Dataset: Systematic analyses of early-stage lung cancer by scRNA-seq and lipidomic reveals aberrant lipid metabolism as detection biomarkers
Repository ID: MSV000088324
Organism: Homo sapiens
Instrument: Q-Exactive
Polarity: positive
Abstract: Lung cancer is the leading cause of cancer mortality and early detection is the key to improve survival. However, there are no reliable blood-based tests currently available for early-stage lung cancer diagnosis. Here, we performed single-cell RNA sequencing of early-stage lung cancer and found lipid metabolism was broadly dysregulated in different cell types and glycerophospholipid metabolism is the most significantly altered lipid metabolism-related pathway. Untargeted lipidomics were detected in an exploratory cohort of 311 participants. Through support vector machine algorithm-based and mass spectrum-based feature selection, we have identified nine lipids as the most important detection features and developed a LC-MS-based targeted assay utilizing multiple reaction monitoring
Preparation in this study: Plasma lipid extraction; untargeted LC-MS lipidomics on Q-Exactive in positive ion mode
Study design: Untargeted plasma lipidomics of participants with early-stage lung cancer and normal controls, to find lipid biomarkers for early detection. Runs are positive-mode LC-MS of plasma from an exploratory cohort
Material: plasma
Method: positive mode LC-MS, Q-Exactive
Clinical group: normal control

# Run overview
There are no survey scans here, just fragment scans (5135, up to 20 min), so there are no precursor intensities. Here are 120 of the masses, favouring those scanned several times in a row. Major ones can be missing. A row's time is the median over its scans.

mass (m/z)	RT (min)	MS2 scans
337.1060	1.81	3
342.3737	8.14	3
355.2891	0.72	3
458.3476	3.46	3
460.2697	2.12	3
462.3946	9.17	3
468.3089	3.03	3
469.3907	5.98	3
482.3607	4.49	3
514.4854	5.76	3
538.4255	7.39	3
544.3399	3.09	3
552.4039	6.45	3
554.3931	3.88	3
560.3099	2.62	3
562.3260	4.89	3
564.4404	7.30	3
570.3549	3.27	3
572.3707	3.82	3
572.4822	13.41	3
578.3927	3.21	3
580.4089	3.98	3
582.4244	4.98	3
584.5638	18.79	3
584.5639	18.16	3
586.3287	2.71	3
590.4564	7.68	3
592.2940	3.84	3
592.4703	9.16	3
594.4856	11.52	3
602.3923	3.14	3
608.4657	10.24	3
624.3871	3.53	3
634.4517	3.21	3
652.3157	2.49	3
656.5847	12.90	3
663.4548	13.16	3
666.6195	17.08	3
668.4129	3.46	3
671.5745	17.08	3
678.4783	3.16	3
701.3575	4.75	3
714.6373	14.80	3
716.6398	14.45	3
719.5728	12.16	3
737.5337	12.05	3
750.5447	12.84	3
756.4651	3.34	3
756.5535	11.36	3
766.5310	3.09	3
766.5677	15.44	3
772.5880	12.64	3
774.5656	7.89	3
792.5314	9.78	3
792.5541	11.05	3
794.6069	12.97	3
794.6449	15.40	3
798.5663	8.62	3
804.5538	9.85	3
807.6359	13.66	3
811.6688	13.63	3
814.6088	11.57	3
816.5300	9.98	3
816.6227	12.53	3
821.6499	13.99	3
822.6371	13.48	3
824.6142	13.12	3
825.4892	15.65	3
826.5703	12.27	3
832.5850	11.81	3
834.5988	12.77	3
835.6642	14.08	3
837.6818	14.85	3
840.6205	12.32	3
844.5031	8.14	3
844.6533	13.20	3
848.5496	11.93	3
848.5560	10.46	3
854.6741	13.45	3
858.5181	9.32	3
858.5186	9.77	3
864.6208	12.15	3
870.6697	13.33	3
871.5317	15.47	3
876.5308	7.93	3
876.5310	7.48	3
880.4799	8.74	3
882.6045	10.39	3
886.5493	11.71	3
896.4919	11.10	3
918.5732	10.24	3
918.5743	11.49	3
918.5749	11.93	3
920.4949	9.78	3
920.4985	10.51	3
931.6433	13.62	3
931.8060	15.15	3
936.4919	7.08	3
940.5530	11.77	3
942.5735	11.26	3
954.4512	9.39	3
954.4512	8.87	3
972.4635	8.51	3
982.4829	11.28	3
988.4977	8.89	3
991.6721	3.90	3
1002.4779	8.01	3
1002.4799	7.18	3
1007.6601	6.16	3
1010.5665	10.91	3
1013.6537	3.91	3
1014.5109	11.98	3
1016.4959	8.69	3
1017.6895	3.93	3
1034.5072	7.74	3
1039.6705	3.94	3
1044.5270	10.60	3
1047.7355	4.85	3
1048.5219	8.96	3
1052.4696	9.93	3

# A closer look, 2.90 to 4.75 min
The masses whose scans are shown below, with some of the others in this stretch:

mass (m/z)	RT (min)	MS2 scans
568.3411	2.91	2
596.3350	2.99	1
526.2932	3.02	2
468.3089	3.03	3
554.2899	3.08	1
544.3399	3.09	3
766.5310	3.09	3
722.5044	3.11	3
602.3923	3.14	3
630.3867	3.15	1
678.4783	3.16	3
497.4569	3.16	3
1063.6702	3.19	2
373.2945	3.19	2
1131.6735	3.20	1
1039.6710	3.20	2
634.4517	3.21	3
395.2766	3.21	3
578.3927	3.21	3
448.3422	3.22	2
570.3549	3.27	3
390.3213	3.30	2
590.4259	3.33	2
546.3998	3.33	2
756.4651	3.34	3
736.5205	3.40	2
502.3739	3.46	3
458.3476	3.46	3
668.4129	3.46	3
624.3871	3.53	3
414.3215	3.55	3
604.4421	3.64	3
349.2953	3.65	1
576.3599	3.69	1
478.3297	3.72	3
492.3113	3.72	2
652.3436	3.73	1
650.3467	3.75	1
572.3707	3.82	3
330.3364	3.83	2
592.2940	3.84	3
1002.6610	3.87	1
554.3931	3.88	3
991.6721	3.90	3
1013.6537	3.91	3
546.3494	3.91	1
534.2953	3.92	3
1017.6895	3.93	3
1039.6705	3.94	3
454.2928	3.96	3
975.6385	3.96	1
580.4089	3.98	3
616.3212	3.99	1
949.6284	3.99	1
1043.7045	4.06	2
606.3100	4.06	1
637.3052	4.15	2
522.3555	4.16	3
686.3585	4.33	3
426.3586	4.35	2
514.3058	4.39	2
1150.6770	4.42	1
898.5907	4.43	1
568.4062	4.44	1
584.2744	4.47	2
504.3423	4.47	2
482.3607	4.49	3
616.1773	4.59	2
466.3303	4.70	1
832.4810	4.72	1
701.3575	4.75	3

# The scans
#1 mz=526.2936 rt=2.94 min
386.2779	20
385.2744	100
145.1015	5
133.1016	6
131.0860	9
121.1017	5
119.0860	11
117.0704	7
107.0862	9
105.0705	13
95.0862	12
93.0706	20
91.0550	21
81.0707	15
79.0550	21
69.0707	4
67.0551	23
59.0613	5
Level 3: LPE 22:6 | C27H44NO7P | [M+H]+.
Fragment ions: 67.0551 C5H7+ | 69.0707 C5H9+ | 79.0550 C6H7+ | 81.0707 C6H9+ | 91.0550 C7H7+ | 93.0706 C7H9+ | 95.0862 C7H11+ | 105.0705 C8H9+ | 107.0862 C8H11+ | 117.0704 C9H9+ | 119.0860 C9H11+ | 121.1017 C9H13+ | 131.0860 C10H11+ | 133.1016 C10H13+ | 145.1015 C11H13+

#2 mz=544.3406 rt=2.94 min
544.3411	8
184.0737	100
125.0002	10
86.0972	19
Lipid: LPC 20:4 (C28H50NO7P, [M+H]+).
Fragment ions: 86.0972 C5H12N+ | 125.0002 C2H6O4P+ | 544.3411 C28H51NO7P+ precursor

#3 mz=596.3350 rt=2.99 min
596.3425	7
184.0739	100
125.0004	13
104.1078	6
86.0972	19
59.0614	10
Low-mass fragments fit 104.1078 C5H14NO+, 86.0972 C5H12N+, 59.0614 C2H7N2+.

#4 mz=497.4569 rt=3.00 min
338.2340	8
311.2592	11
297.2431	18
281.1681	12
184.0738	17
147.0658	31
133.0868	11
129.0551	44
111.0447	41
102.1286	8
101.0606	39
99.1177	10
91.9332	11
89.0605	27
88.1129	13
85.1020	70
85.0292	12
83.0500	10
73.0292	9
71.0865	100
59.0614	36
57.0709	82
Composition C31H61O4+; not identified further. Class: Fatty Acyls.
Fragment ions: 57.0709 C4H9+ | 71.0865 C5H11+ | 73.0292 C3H5O2+ | 83.0500 C5H7O+ | 85.0292 C4H5O2+ | 85.1020 C6H13+ | 99.1177 C7H15+ | 101.0606 C5H9O2+ | 111.0447 C6H7O2+ | 129.0551 C6H9O3+ | 147.0658 C6H11O4+ | 297.2431 C18H33O3+ | 311.2592 C19H35O3+

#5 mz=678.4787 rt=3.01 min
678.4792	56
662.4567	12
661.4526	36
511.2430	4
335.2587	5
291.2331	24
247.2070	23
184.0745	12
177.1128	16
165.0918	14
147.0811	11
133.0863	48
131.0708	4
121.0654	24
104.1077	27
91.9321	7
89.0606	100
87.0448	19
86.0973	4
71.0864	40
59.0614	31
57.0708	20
Composition C35H68NO11+; not identified further. Class: Phenol ethers.
Fragment ions: 57.0708 C4H9+ | 71.0864 C5H11+ | 87.0448 C4H7O2+ | 89.0606 C4H9O2+ | 121.0654 C8H9O+ | 131.0708 C6H11O3+ | 133.0863 C6H13O3+ | 147.0811 C10H11O+ | 165.0918 C10H13O2+ | 177.1128 C8H17O4+ | 247.2070 C17H27O+ | 291.2331 C19H31O2+ | 335.2587 C21H35O3+ | 661.4526 C35H65O11+ | 678.4792 C35H68NO11+ precursor

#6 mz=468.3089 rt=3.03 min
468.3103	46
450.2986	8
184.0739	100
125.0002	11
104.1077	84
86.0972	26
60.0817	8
Fragments are those of a lysophosphatidylcholine. Mass fits LPC 14:0, C22H46NO7P, as [M+H]+.
Fragment ions: 60.0817 C3H10N+ | 86.0972 C5H12N+ | 104.1077 C5H14NO+ | 125.0002 C2H6O4P+ | 450.2986 C22H45NO6P+ | 468.3103 C22H47NO7P+ precursor

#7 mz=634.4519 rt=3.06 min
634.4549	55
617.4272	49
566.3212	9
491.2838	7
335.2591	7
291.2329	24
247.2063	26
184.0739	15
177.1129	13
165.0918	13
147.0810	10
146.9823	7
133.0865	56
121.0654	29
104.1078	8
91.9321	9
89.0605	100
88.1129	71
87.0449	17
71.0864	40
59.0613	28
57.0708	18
Composition C33H64NO10+; not identified further. Class: Phenol ethers.
Fragment ions: 57.0708 C4H9+ | 71.0864 C5H11+ | 87.0449 C4H7O2+ | 89.0605 C4H9O2+ | 121.0654 C8H9O+ | 133.0865 C6H13O3+ | 147.0810 C10H11O+ | 165.0918 C10H13O2+ | 177.1129 C8H17O4+ | 247.2063 C17H27O+ | 291.2329 C19H31O2+ | 335.2591 C21H35O3+ | 617.4272 C33H61O10+ | 634.4549 C33H64NO10+ precursor

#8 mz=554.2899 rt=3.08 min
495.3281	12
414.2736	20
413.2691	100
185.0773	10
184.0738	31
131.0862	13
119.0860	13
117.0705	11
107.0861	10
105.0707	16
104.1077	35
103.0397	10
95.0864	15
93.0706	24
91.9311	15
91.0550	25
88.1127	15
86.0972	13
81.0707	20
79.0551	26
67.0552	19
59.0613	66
Low-mass fragments fit 131.0862 C10H11+, 119.0860 C9H11+, 117.0705 C9H9+, 107.0861 C8H11+, 105.0707 C8H9+, 104.1077 C5H14NO+, 103.0397 C4H7O3+, 95.0864 C7H11+, 93.0706 C7H9+, 91.0550 C7H7+, 88.1127 C5H14N+, 86.0972 C5H12N+, 81.0707 C6H9+, 79.0551 C6H7+, 67.0552 C5H7+, 59.0613 C2H7N2+. Often a marker: 104.1077 (choline), 91.0550 (benzyl or tropylium); isomers are possible.

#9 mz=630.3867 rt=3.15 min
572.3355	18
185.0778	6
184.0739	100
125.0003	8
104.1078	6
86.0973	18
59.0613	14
Low-mass fragments fit 104.1078 C5H14NO+, 86.0973 C5H12N+, 59.0613 C2H7N2+.

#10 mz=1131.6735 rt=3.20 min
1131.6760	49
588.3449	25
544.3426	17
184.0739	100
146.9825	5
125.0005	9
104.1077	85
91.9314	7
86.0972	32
Low-mass fragments fit 104.1077 C5H14NO+, 86.0972 C5H12N+. Often a marker: 104.1077 (choline); isomers are possible.

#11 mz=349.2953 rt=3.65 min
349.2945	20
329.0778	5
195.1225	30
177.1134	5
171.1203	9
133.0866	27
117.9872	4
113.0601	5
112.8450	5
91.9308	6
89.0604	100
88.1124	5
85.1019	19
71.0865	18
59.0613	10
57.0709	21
[M+H]+ of C19H40O5; probably 2-[2-[2-(2-undecoxyethoxy)ethoxy]ethoxy]ethanol, CCCCCCCCCCCOCCOCCOCCOCCO or a near isomer. Class: Organooxygen compounds.
Fragment ions: 57.0709 C4H9+ | 71.0865 C5H11+ | 85.1019 C6H13+ | 113.0601 C6H9O2+ | 195.1225 C8H19O5+ | 349.2945 C19H41O5+ precursor

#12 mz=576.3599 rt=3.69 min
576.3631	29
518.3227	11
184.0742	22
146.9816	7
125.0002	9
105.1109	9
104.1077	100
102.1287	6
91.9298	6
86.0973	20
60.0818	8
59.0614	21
Low-mass fragments fit 104.1077 C5H14NO+, 102.1287 C6H16N+, 86.0973 C5H12N+, 60.0818 C3H10N+, 59.0614 C2H7N2+. Often a marker: 104.1077 (choline); isomers are possible.

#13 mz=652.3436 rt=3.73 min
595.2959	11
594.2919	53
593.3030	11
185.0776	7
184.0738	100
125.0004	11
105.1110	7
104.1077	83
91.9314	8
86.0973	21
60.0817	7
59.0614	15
Low-mass fragments fit 104.1077 C5H14NO+, 86.0973 C5H12N+, 60.0817 C3H10N+, 59.0614 C2H7N2+. Often a marker: 104.1077 (choline); isomers are possible.

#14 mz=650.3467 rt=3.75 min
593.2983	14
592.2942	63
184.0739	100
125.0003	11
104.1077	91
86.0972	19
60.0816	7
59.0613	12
Low-mass fragments fit 104.1077 C5H14NO+, 86.0972 C5H12N+, 60.0816 C3H10N+, 59.0613 C2H7N2+. Often a marker: 104.1077 (choline); isomers are possible.

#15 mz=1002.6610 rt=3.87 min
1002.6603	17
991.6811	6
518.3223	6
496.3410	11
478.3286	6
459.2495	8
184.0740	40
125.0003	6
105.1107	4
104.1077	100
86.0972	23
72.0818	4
Low-mass fragments fit 104.1077 C5H14NO+, 86.0972 C5H12N+. Often a marker: 104.1077 (choline); isomers are possible.

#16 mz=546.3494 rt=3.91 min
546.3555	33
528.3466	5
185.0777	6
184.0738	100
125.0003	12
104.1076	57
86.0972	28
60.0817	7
Tentative composition C26H52NNaO7P+. What was isolated is the M+2 isotope of that ion.

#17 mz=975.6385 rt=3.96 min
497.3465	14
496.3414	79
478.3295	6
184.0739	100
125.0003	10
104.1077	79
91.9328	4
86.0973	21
Low-mass fragments fit 104.1077 C5H14NO+, 86.0973 C5H12N+. Often a marker: 104.1077 (choline); isomers are possible.

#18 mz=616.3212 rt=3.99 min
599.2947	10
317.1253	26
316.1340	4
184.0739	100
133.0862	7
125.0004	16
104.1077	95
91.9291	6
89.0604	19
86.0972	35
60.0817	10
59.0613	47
A weak lead: LPC 22:6;O3, C30H50NO10P, [M+H]+.
Fragment ions: 60.0817 C3H10N+ | 86.0972 C5H12N+ | 89.0604 C4H9O2+ | 104.1077 C5H14NO+ | 125.0004 C2H6O4P+ | 133.0862 C6H13O3+

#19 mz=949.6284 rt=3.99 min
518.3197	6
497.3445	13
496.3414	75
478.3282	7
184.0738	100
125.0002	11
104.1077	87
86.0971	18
Low-mass fragments fit 104.1077 C5H14NO+, 86.0971 C5H12N+. Often a marker: 104.1077 (choline); isomers are possible.

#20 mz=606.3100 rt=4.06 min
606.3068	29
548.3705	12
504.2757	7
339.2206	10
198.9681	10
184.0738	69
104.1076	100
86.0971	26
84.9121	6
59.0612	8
Low-mass fragments fit 104.1076 C5H14NO+, 86.0971 C5H12N+, 59.0612 C2H7N2+. Often a marker: 104.1076 (choline); isomers are possible.

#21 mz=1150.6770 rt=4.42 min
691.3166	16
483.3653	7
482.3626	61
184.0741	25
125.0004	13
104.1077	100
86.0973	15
Low-mass fragments fit 104.1077 C5H14NO+, 86.0973 C5H12N+. Often a marker: 104.1077 (choline); isomers are possible.

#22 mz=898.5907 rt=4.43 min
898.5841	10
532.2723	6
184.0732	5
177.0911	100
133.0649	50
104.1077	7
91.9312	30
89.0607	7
Low-mass fragments fit 104.1077 C5H14NO+, 89.0607 C4H9O2+.

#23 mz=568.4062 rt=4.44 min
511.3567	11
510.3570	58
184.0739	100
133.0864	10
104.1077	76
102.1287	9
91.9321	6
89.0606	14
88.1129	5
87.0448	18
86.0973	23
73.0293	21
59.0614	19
Low-mass fragments fit 104.1077 C5H14NO+, 102.1287 C6H16N+, 89.0606 C4H9O2+, 88.1129 C5H14N+, 87.0448 C4H7O2+, 86.0973 C5H12N+, 73.0293 C3H5O2+, 59.0614 C2H7N2+. Often a marker: 104.1077 (choline); isomers are possible.

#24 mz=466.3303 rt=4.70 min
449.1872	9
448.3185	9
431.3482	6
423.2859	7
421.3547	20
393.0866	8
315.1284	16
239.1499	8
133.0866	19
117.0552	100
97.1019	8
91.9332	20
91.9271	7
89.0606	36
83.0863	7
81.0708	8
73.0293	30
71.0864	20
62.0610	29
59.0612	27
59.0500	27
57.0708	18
A weak lead: LPE O-18:1, C23H48NO6P, [M+H]+.
Fragment ions: 57.0708 C4H9+ | 59.0500 C3H7O+ | 62.0610 C2H8NO+ | 71.0864 C5H11+ | 73.0293 C3H5O2+ | 81.0708 C6H9+ | 83.0863 C6H11+ | 97.1019 C7H13+ | 117.0552 C5H9O3+ | 448.3185 C23H47NO5P+

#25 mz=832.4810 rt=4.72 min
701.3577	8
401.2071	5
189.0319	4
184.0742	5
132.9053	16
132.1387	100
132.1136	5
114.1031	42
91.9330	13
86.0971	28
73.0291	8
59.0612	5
Low-mass fragments fit 132.1387 C7H18NO+, 132.1136 C5H14N3O+, 86.0971 C5H12N+, 73.0291 C3H5O2+.

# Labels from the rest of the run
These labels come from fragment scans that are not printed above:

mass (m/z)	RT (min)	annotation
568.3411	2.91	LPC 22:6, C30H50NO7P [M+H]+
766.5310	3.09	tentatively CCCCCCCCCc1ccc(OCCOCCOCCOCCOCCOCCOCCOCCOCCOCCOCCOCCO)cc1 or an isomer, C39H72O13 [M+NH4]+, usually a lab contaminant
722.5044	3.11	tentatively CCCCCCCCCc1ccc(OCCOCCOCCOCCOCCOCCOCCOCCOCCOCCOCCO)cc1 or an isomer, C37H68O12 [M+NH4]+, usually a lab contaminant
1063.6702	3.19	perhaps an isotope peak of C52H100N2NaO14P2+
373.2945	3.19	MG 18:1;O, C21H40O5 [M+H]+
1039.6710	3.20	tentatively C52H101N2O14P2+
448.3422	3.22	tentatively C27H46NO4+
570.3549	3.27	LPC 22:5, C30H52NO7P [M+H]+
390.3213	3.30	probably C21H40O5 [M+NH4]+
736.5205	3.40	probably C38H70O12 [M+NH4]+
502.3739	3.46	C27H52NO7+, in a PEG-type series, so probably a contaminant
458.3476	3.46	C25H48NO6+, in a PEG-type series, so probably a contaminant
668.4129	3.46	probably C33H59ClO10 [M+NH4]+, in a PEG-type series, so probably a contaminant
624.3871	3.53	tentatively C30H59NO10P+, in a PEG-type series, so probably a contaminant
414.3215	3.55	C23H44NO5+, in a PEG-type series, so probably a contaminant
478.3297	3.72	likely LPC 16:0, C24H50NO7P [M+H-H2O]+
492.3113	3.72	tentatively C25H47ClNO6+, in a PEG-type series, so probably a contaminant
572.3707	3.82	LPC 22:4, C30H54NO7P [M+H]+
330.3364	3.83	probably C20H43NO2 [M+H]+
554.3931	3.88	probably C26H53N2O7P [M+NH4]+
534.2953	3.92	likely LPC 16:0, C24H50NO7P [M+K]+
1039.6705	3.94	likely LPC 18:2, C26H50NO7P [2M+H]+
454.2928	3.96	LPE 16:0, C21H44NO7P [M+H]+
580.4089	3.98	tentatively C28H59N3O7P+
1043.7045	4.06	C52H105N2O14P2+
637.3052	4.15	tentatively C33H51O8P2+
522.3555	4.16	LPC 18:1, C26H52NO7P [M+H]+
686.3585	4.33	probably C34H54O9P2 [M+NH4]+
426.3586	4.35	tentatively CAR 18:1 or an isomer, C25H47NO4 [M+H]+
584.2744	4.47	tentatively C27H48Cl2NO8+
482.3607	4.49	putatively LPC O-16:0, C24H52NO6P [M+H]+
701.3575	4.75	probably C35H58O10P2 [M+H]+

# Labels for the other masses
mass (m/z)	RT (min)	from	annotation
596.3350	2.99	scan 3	not assigned
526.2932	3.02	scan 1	LPE 22:6, C27H44NO7P [M+H]+
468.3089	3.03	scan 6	LPC 14:0, C22H46NO7P [M+H]+
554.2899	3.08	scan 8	not assigned
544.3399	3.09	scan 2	LPC 20:4, C28H50NO7P [M+H]+
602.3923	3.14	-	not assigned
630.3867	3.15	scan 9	not assigned
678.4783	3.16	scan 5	C35H68NO11+, in a PEG-type series, so probably a contaminant
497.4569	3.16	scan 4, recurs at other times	C31H61O4+ (perhaps background, or a peak's tail)
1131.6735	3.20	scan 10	not assigned
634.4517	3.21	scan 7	C33H64NO10+, in a PEG-type series, so probably a contaminant
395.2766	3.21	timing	probably [M+Na]+ of the molecule that gives 373.2945 (MG 18:1;O)
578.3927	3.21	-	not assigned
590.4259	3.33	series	probably a PEG-type polymer or detergent, one of a series with steps of C2H4O
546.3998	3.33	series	probably a PEG-type polymer or detergent, one of a series with steps of C2H4O
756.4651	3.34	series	probably a PEG-type polymer or detergent, one of a series with steps of C2H4O
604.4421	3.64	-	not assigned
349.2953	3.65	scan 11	likely 2-[2-[2-(2-undecoxyethoxy)ethoxy]ethoxy]ethanol or an isomer, C19H40O5 [M+H]+, usually a lab contaminant
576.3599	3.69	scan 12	not assigned
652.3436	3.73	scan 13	not assigned
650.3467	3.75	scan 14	not assigned
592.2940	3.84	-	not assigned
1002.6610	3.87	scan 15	not assigned
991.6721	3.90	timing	probably [2M+H]+ of the molecule that gives 534.2953 (likely LPC 16:0)
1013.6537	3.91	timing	probably [2M+Na]+ of the molecule that gives 534.2953 (likely LPC 16:0)
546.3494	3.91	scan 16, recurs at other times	perhaps an isotope peak of C26H52NNaO7P+ (perhaps background, or a peak's tail)
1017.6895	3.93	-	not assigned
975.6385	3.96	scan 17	not assigned
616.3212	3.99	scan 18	tentatively LPC 22:6;O3, C30H50NO10P [M+H]+
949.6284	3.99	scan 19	not assigned
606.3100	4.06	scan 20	not assigned
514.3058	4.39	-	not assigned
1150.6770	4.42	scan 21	not assigned
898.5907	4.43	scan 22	not assigned
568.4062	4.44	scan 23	not assigned
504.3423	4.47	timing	probably [M+Na]+ of the molecule that gives 482.3607 (putatively LPC O-16:0)
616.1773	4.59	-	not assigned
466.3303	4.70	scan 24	tentatively LPE O-18:1, C23H48NO6P [M+H]+
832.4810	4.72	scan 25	not assigned

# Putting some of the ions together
- At 3.19 min, 2 masses probably come from one molecule, MG 18:1;O (C21H40O5): 373.2945 [M+H]+ and 395.2766 [M+Na]+.
- At 3.92 min, 3 masses probably come from one molecule, likely LPC 16:0 (C24H50NO7P): 534.2953 [M+K]+, 991.6721 [2M+H]+ and 1013.6537 [2M+Na]+.
- At 4.49 min, 2 masses probably come from one molecule, putatively LPC O-16:0 (C24H52NO6P): 482.3607 [M+H]+ and 504.3423 [M+Na]+.